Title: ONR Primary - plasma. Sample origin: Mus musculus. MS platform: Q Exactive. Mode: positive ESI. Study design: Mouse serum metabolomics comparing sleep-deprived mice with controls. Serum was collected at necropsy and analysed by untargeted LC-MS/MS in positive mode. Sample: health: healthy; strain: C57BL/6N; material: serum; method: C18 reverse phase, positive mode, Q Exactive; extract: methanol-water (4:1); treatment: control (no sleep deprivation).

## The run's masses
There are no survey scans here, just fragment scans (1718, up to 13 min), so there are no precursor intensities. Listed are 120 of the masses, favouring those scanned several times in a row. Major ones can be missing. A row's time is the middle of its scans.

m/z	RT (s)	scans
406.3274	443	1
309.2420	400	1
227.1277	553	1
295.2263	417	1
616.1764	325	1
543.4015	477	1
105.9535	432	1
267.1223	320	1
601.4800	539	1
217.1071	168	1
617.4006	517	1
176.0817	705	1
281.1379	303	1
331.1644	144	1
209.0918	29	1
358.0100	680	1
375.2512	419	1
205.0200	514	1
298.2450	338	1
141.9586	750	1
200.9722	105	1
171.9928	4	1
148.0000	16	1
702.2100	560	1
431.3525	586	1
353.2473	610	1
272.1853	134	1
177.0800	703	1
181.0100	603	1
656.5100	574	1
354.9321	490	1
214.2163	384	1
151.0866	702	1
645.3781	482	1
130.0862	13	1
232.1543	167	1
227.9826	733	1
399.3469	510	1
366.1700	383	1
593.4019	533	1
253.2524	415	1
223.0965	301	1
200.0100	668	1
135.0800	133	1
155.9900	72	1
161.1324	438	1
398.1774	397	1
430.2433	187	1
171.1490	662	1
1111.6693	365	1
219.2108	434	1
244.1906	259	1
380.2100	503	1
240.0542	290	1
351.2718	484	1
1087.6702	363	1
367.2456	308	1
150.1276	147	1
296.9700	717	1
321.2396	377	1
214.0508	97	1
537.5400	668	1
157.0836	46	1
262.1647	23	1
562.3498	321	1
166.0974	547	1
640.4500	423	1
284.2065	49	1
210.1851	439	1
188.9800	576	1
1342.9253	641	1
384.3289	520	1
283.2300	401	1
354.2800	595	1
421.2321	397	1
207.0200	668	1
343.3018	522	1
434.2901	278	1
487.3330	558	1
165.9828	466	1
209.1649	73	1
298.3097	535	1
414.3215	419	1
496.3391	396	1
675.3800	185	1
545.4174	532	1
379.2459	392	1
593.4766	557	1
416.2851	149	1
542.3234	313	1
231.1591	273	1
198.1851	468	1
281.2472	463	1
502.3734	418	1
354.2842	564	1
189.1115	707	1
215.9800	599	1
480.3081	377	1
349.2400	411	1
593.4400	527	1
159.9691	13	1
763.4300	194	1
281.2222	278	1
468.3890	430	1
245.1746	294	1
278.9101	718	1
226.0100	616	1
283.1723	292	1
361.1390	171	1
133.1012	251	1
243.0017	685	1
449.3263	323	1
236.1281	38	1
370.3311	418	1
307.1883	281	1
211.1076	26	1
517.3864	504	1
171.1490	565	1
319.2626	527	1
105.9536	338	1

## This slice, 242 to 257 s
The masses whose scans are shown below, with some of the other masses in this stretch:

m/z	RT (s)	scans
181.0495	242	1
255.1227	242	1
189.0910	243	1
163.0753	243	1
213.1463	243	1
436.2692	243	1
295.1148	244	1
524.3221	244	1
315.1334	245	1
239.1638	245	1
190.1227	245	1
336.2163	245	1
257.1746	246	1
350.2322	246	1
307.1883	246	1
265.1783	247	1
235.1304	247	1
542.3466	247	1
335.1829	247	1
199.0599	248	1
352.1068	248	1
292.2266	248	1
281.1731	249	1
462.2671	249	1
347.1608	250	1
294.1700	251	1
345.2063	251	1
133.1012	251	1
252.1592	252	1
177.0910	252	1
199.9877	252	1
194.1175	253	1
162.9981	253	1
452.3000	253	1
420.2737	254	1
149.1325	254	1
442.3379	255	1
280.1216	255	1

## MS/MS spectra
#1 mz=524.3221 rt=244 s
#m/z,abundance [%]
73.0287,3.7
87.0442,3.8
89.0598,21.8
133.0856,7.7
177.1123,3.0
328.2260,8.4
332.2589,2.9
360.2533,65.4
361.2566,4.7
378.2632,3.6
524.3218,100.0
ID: Best ion formula, uncertain: C28H46NO8+. Confidence 0.64.
Assigned peaks: m/z 73.0287 C3H5O2+ | m/z 87.0442 C4H7O2+ | m/z 328.2260 C21H30NO2+ loss of C7H16O6 | m/z 332.2589 C21H34NO2+ loss of C7H12O6 | m/z 360.2533 C22H34NO3+ loss of C6H12O5 | m/z 378.2632 C22H36NO4+ loss of C6H10O4 | m/z 524.3218 C28H46NO8+ (precursor)

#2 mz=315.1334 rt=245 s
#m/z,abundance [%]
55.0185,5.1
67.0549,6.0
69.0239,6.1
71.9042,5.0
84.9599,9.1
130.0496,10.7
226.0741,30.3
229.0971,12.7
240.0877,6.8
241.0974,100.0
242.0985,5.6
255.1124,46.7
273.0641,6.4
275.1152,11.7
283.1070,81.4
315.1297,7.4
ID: Likely formula C17H18N2O4 ([M+H]+, ion C17H19N2O4+). A better scan would help confirm this. Confidence 0.73.
Assigned peaks: m/z 55.0185 C3H3O+ | m/z 67.0549 C5H7+ | m/z 130.0496 C5H8NO3+ loss of C12H11NO | m/z 226.0741 C13H10N2O2+• | m/z 229.0971 C13H13N2O2+ loss of C4H6O2 | m/z 241.0974 C14H13N2O2+ loss of C3H6O2 | m/z 255.1124 C15H15N2O2+ loss of C2H4O2 | m/z 275.1152 C15H17NO4+• | m/z 283.1070 C16H15N2O3+ loss of CH4O

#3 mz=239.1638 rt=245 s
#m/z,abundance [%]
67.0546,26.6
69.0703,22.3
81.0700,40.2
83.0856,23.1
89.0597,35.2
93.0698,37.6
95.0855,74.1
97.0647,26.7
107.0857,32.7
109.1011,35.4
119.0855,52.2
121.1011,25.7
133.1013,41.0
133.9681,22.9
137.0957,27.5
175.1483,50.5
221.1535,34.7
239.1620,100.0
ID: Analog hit: FA 13:1;O2 | [M+H-H2O]+ | delta +12.0000 | +C. (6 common, 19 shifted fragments) That gives C14H23O3+. The link is tentative.
Assigned peaks: m/z 67.0546 C5H7+ loss of C9H16O3 | m/z 69.0703 C5H9+ loss of C9H14O3 | m/z 81.0700 C6H9+ loss of C8H14O3 | m/z 83.0856 C6H11+ loss of C8H12O3 | m/z 93.0698 C7H9+ loss of C7H14O3 | m/z 95.0855 C7H11+ loss of C7H12O3 | m/z 97.0647 C6H9O+ loss of C8H14O2 | m/z 107.0857 C8H11+ loss of C6H12O3 | m/z 109.1011 C8H13+ loss of C6H10O3 | m/z 119.0855 C9H11+ loss of C5H12O3 | m/z 121.1011 C9H13+ loss of C5H10O3 | m/z 133.1013 C10H13+ loss of C4H10O3 | m/z 137.0957 C9H13O+ loss of C5H10O2 | m/z 175.1483 C13H19+ loss of CH2O2 + H2O | m/z 239.1620 C14H23O3+ (precursor)

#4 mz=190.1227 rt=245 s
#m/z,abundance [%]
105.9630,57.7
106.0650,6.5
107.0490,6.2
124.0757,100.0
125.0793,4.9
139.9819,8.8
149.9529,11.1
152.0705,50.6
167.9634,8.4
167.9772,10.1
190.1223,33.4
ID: Best ion formula, uncertain: C12H16NO+. The call may need more than this one scan.

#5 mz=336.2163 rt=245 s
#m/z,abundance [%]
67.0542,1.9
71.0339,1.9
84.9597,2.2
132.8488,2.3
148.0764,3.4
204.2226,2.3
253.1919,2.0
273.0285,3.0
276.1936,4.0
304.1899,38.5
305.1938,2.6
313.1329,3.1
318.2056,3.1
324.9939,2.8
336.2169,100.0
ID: Likely formula C19H29NO4 ([M+H]+, ion C19H30NO4+). A better scan would help confirm this. Confidence 0.79.
Possible structures for C19H29NO4 [M+H]+ (probability): CCCC(=O)C1=C(N2CCCCC2)CC(C)(C)C(C(=O)OC)C1=O 0.09 | COC1CCC2CC3C4CC5OCOC5CC4CCN3CC2C1=O 0.05 | COC1CCC2CC3N(C)CCC45C(OC1C24)C(=O)CC(C)C35O 0.03 | something else 0.83
Assigned peaks: m/z 67.0542 C5H7+ | m/z 148.0764 C9H10NO+ loss of C10H20O3 | m/z 304.1899 C18H26NO3+ loss of CH4O | m/z 318.2056 C19H28NO3+ loss of H2O | m/z 336.2169 C19H30NO4+ (precursor)

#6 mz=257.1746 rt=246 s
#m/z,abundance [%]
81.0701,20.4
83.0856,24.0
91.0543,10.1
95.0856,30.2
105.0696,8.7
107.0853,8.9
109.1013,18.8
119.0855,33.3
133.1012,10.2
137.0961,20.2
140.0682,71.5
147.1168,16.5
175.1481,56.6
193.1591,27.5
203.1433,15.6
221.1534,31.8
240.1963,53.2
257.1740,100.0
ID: The ion is C14H25O4+. Confidence 1.00. Class: Fatty Acyls.
Assigned peaks: m/z 81.0701 C6H9+ loss of C8H16O4 | m/z 83.0856 C6H11+ loss of C8H14O4 | m/z 91.0543 C7H7+ | m/z 95.0856 C7H11+ loss of C7H14O4 | m/z 105.0696 C8H9+ | m/z 107.0853 C8H11+ loss of C6H14O4 | m/z 109.1013 C8H13+ loss of C6H12O4 | m/z 119.0855 C9H11+ | m/z 133.1012 C10H13+ | m/z 137.0961 C9H13O+ loss of C5H12O3 | m/z 147.1168 C11H15+ | m/z 175.1481 C13H19+ | m/z 193.1591 C13H21O+ loss of CH2O2 + H2O | m/z 203.1433 C14H19O+ loss of 3 H2O | m/z 221.1534 C14H21O2+ loss of 2 H2O | m/z 257.1740 C14H25O4+ (precursor)

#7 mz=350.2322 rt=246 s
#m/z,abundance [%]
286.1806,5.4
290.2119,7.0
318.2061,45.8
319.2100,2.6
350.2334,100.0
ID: Likely formula C20H31NO4 ([M+H]+, ion C20H32NO4+). Confidence 0.84.
Assigned peaks: m/z 286.1806 C18H24NO2+ | m/z 290.2119 C18H28NO2+ loss of C2H4O2 | m/z 318.2061 C19H28NO3+ loss of CH4O | m/z 350.2334 C20H32NO4+ (precursor)

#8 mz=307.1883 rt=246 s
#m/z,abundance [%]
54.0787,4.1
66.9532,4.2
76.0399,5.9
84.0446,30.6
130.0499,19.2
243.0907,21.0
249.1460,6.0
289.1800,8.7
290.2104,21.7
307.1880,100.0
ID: Small ions: 130.0499 C5H8NO3+, 84.0446 C4H6NO+, 76.0399 C2H6NO2+. Often a marker: 84.0446 (glutamate or glutamine fragment); isomers are possible. Formula: undetermined. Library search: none.

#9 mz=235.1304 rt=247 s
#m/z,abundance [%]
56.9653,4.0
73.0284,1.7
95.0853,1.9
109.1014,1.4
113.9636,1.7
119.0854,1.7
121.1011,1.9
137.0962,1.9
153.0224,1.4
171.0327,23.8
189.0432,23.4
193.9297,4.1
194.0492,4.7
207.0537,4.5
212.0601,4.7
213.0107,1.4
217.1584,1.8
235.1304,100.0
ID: Best ion formula, uncertain: C12H20NaO3+. The call may need more than this one scan.

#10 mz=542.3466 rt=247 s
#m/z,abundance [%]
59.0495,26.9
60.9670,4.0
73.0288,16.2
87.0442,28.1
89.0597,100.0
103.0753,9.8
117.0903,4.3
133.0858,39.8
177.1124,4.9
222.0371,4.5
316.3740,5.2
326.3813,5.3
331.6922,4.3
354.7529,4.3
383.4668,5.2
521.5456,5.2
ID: Small ions: 133.0858 C6H13O3+, 103.0753 C5H11O2+, 89.0597 C4H9O2+, 87.0442 C4H7O2+, 73.0288 C3H5O2+, 59.0495 C3H7O+. Often a marker: 133.0858 (polyethylene glycol unit), 89.0597 (polyethylene glycol unit); isomers are possible. Formula: undetermined. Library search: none.

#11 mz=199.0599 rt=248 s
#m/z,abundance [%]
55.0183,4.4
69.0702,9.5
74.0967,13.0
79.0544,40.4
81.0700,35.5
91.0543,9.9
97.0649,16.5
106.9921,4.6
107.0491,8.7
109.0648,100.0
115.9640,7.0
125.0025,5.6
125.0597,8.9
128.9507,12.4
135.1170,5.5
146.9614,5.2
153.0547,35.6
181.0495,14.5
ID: Best ion formula, uncertain: C9H11O5+. Confidence 0.68.
Possible structures for C9H10O5 [M+H]+ (probability): O=C(O)C1C2CCC3(COC(=O)C13)O2 0.08 | O=C(O)C1C2CC3C(OC(=O)C31)C2O 0.07 | O=C(O)C1C2CC3OC(=O)C1C3C2O 0.03 | Vanillylmandelic acid, COc1cc(C(O)C(=O)O)ccc1O 0.03 | something else 0.79
Assigned peaks: m/z 55.0183 C3H3O+ loss of C6H8O4 | m/z 69.0702 C5H9+ loss of C4H2O5 | m/z 79.0544 C6H7+ loss of C3H4O5 | m/z 81.0700 C6H9+ loss of C3H2O5 | m/z 91.0543 C7H7+ loss of C2H4O5 | m/z 97.0649 C6H9O+ loss of C3H2O4 | m/z 107.0491 C7H7O+ loss of C2H4O4 | m/z 109.0648 C7H9O+ loss of C2H2O4 | m/z 125.0597 C7H9O2+ loss of C2H2O3 | m/z 153.0547 C8H9O3+ loss of CH2O2 | m/z 181.0495 C9H9O4+ loss of H2O

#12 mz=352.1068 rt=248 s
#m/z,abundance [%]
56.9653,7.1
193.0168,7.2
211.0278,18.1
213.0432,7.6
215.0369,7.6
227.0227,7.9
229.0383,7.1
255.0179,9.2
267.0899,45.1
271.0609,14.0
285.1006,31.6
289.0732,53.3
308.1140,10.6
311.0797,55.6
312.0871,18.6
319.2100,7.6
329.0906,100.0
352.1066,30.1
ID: Reads as metal adduct ion. Confidence 0.58.

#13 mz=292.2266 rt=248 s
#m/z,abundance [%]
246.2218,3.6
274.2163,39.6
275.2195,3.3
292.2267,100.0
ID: Likely formula C18H29NO2 ([M+H]+, ion C18H30NO2+). Confidence 0.93.
Assigned peaks: m/z 246.2218 C17H28N+ loss of CH2O2 | m/z 274.2163 C18H28NO+ loss of H2O | m/z 292.2267 C18H30NO2+ (precursor)

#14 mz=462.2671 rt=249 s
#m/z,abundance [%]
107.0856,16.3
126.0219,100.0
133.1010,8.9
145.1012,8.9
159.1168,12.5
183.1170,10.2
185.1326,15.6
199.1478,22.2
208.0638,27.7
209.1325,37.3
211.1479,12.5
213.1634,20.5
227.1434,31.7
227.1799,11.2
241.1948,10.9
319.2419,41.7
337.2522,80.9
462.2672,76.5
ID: Best ion formula, uncertain: C26H40NO4S+. Confidence 0.64.
Assigned peaks: m/z 107.0856 C8H11+ | m/z 126.0219 C2H8NO3S+ | m/z 133.1010 C10H13+ | m/z 145.1012 C11H13+ | m/z 159.1168 C12H15+ | m/z 183.1170 C14H15+ | m/z 185.1326 C14H17+ | m/z 199.1478 C15H19+ | m/z 208.0638 C7H14NO4S+ | m/z 209.1325 C16H17+ | m/z 211.1479 C16H19+ | m/z 213.1634 C16H21+ | m/z 227.1434 C16H19O+ | m/z 227.1799 C17H23+ | m/z 241.1948 C18H25+ | m/z 319.2419 C24H31+ | m/z 337.2522 C24H33O+ loss of C2H7NO3S | m/z 462.2672 C26H40NO4S+ (precursor)

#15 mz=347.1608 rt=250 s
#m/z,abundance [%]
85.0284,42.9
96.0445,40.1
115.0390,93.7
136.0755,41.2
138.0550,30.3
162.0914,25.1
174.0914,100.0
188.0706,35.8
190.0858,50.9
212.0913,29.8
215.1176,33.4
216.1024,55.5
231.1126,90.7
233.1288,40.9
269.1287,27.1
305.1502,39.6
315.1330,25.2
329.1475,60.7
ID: Likely formula C18H22N2O5 ([M+H]+, ion C18H23N2O5+). Confidence 0.86.
Assigned peaks: m/z 85.0284 C4H5O2+ | m/z 96.0445 C5H6NO+ | m/z 115.0390 C5H7O3+ | m/z 136.0755 C8H10NO+ | m/z 138.0550 C7H8NO2+ | m/z 162.0914 C10H12NO+ loss of C8H11NO4 | m/z 174.0914 C11H12NO+ loss of C7H11NO4 | m/z 188.0706 C11H10NO2+ loss of C7H13NO3 | m/z 190.0858 C11H12NO2+ loss of C7H11NO3 | m/z 212.0913 C10H14NO4+ loss of C8H9NO | m/z 215.1176 C13H15N2O+ loss of C5H8O4 | m/z 216.1024 C13H14NO2+ loss of C5H9NO3 | m/z 231.1126 C13H15N2O2+ loss of C5H8O3 | m/z 233.1288 C13H17N2O2+ loss of C5H6O3 | m/z 269.1287 C16H17N2O2+ loss of C2H6O3 | m/z 305.1502 C16H21N2O4+ loss of C2H2O | m/z 315.1330 C17H19N2O4+ loss of CH4O

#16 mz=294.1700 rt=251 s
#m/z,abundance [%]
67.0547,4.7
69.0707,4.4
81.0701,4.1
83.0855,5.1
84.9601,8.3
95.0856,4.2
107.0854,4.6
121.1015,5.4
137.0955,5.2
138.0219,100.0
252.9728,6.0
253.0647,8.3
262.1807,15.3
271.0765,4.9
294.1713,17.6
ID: Small ions: 121.1015 C9H13+, 83.0855 C6H11+. Formula: undetermined. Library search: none.

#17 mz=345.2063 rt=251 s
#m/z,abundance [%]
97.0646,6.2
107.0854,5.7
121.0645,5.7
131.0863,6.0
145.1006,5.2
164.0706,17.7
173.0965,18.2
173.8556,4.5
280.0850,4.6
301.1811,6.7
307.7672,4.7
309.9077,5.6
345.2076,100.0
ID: The ion is C21H29O4+. Confidence 0.93.
Possible structures for C21H28O4 [M+H]+ (probability): Deprodone, CC(=O)C1(O)CCC2C3CCC4=CC(=O)C=CC4(C)C3C(O)CC21C 0.22 | CC(=O)OC1C(=O)C=CC2(C)C1CCC1C3CCC(=O)C3(C)CCC12 0.16 | CC=C1C(=O)C(O)C2C3CCC4=CC(=O)CCC4(C)C3C(O)CC12C 0.08 | something else 0.54
Assigned peaks: m/z 97.0646 C6H9O+ | m/z 107.0854 C8H11+ | m/z 121.0645 C8H9O+ | m/z 131.0863 C10H11+ | m/z 145.1006 C11H13+ | m/z 173.0965 C12H13O+ loss of C9H16O3 | m/z 301.1811 C19H25O3+ loss of C2H4O | m/z 345.2076 C21H29O4+ (precursor)

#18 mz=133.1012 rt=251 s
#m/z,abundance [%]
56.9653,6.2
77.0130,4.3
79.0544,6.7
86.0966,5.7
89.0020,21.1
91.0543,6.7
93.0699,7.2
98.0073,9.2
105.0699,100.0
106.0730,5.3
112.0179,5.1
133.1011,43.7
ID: The ion is C10H13+. Confidence 1.00.
Assigned peaks: m/z 79.0544 C6H7+ loss of C4H6 | m/z 91.0543 C7H7+ loss of C3H6 | m/z 93.0699 C7H9+ loss of C3H4 | m/z 105.0699 C8H9+ loss of C2H4 | m/z 133.1011 C10H13+ (precursor)

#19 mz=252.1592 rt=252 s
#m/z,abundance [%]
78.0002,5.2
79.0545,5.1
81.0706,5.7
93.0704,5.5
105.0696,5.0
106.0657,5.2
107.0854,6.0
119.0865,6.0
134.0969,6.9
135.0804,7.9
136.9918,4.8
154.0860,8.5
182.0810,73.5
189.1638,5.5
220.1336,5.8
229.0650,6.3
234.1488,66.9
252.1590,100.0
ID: Best ion formula, uncertain: C14H22NO3+. This ion alone may not settle the call. Confidence 0.84.
Assigned peaks: m/z 79.0545 C6H7+ loss of C8H15NO3 | m/z 81.0706 C6H9+ loss of C8H13NO3 | m/z 93.0704 C7H9+ loss of C7H13NO3 | m/z 105.0696 C8H9+ loss of C6H13NO3 | m/z 107.0854 C8H11+ loss of C6H11NO3 | m/z 119.0865 C9H11+ loss of C5H11NO3 | m/z 135.0804 C9H11O+ loss of C5H11NO2 | m/z 154.0860 C8H12NO2+ loss of C6H10O | m/z 182.0810 C9H12NO3+ loss of C5H10 | m/z 220.1336 C13H18NO2+ loss of CH4O | m/z 234.1488 C14H20NO2+ loss of H2O | m/z 252.1590 C14H22NO3+ (precursor)

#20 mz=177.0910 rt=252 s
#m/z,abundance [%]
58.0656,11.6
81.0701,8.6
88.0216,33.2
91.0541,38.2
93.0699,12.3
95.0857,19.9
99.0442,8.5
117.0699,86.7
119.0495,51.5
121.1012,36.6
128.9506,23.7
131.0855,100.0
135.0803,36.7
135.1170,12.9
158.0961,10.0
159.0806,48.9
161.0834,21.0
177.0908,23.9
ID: The ion is C11H13O2+. Confidence 1.00.
Assigned peaks: m/z 81.0701 C6H9+ loss of C5H4O2 | m/z 91.0541 C7H7+ loss of C4H6O2 | m/z 93.0699 C7H9+ loss of C4H4O2 | m/z 95.0857 C7H11+ loss of C4H2O2 | m/z 99.0442 C5H7O2+ loss of C6H6 | m/z 117.0699 C9H9+ loss of C2H4O2 | m/z 119.0495 C8H7O+ loss of C3H6O | m/z 121.1012 C9H13+ loss of C2O2 | m/z 131.0855 C10H11+ loss of CH2O2 | m/z 135.0803 C9H11O+ loss of C2H2O | m/z 159.0806 C11H11O+ loss of H2O | m/z 177.0908 C11H13O2+ (precursor)

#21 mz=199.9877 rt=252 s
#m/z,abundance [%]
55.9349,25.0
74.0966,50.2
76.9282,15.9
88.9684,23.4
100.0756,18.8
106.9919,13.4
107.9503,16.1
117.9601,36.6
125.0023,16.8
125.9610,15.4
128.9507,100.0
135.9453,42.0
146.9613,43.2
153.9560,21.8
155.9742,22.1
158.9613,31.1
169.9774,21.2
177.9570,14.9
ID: Reads as inorganic or metal-containing ion. Confidence 0.80.

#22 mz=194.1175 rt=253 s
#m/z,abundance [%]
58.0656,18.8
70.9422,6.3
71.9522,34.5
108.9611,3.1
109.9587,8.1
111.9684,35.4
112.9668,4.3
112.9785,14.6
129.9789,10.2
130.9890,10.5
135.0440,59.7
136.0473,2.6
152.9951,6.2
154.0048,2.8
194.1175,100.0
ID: Likely formula C11H16NO2 ([M]+, ion C11H16NO2+).

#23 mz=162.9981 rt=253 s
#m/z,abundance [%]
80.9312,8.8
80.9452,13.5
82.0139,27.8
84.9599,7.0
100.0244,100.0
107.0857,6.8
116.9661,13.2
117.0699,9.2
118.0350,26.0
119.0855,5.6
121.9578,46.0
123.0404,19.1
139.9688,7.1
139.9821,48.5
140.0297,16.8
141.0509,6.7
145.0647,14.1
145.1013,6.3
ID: Formula: undetermined. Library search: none.

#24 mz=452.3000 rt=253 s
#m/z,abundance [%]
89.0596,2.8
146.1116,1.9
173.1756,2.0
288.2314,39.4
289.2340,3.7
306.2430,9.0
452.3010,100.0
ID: Best ion formula, uncertain: C25H42NO6+. A better scan would help confirm this. Confidence 0.82.
Assigned peaks: m/z 288.2314 C19H30NO+ loss of C6H12O5 | m/z 306.2430 C19H32NO2+ loss of C6H10O4 | m/z 452.3010 C25H42NO6+ (precursor)

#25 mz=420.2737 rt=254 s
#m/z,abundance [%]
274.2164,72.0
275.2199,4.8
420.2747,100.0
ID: Best ion formula, uncertain: C24H38NO5+. Confidence 0.71.
Assigned peaks: m/z 274.2164 C18H28NO+ loss of C6H10O4 | m/z 420.2747 C24H38NO5+ (precursor)

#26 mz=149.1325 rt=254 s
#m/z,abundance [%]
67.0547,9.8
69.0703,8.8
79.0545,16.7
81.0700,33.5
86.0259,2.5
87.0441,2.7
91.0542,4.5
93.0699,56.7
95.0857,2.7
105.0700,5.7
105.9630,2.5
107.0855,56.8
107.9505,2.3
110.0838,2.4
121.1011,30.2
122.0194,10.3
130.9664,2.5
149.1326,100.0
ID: The ion is C11H17+. Confidence 1.00.
Assigned peaks: m/z 67.0547 C5H7+ loss of C6H10 | m/z 69.0703 C5H9+ loss of C6H8 | m/z 79.0545 C6H7+ loss of C5H10 | m/z 81.0700 C6H9+ loss of C5H8 | m/z 91.0542 C7H7+ loss of C4H10 | m/z 93.0699 C7H9+ loss of C4H8 | m/z 95.0857 C7H11+ loss of C4H6 | m/z 105.0700 C8H9+ loss of C3H8 | m/z 107.0855 C8H11+ loss of C3H6 | m/z 121.1011 C9H13+ loss of C2H4 | m/z 149.1326 C11H17+ (precursor)

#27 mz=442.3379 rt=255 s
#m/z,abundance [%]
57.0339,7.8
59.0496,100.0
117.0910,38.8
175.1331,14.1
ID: [M+NH4]+ of C21H44O8, probably PPG (7), CC(O)COC(C)COC(C)COC(C)COC(C)COC(C)COC(C)CO. Confidence 0.86. Class: Organooxygen compounds.
Possible structures for C21H44O8 [M+NH4]+ (probability): PPG (7), CC(O)COC(C)COC(C)COC(C)COC(C)COC(C)COC(C)CO 0.86 | CC(O)COCC(C)OCC(C)OCC(C)OCC(C)OCC(C)OCC(C)O 0.03 | something else 0.11
Assigned peaks: m/z 57.0339 C3H5O+ | m/z 59.0496 C3H7O+ | m/z 117.0910 C6H13O2+ | m/z 175.1331 C9H19O3+

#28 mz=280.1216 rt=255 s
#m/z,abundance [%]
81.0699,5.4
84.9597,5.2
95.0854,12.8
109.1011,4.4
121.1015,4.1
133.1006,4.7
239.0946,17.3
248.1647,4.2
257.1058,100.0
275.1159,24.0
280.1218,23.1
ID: Small ions: 95.0854 C7H11+, 81.0699 C6H9+. Formula: undetermined. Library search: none.

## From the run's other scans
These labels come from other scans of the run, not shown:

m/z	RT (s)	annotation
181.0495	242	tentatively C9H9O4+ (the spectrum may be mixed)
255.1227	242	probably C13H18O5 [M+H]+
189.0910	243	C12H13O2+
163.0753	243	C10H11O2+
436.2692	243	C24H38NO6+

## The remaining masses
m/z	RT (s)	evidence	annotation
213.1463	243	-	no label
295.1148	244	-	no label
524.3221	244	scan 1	tentatively C28H46NO8+
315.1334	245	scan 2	probably C17H18N2O4 [M+H]+
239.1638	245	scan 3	C14H23O3+
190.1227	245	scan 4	tentatively C12H16NO+
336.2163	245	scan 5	probably C19H29NO4 [M+H]+
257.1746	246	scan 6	C14H25O4+
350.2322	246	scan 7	probably C20H31NO4 [M+H]+
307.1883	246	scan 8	no label
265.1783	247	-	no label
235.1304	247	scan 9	tentatively C12H20NaO3+
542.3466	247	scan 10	no label
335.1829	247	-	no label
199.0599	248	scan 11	tentatively C9H11O5+
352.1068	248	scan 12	probably a metal adduct ion
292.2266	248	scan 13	probably C18H29NO2 [M+H]+
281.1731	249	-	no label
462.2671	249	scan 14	tentatively C26H40NO4S+
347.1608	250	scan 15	probably C18H22N2O5 [M+H]+
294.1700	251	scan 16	no label
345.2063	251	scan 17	C21H29O4+
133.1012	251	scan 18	C10H13+
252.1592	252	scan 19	tentatively C14H22NO3+
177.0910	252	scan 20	C11H13O2+
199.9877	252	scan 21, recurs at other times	probably an inorganic or metal-containing ion (perhaps background, or a peak's tail)
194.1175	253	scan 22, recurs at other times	probably C11H16NO2 [M]+ (perhaps background, or a peak's tail)
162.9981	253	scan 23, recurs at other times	no label (perhaps background, or a peak's tail)
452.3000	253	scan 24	tentatively C25H42NO6+
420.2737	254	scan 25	tentatively C24H38NO5+
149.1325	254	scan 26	C11H17+
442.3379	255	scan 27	likely PPG (7), C21H44O8 [M+NH4]+, usually a lab contaminant
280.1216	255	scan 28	no label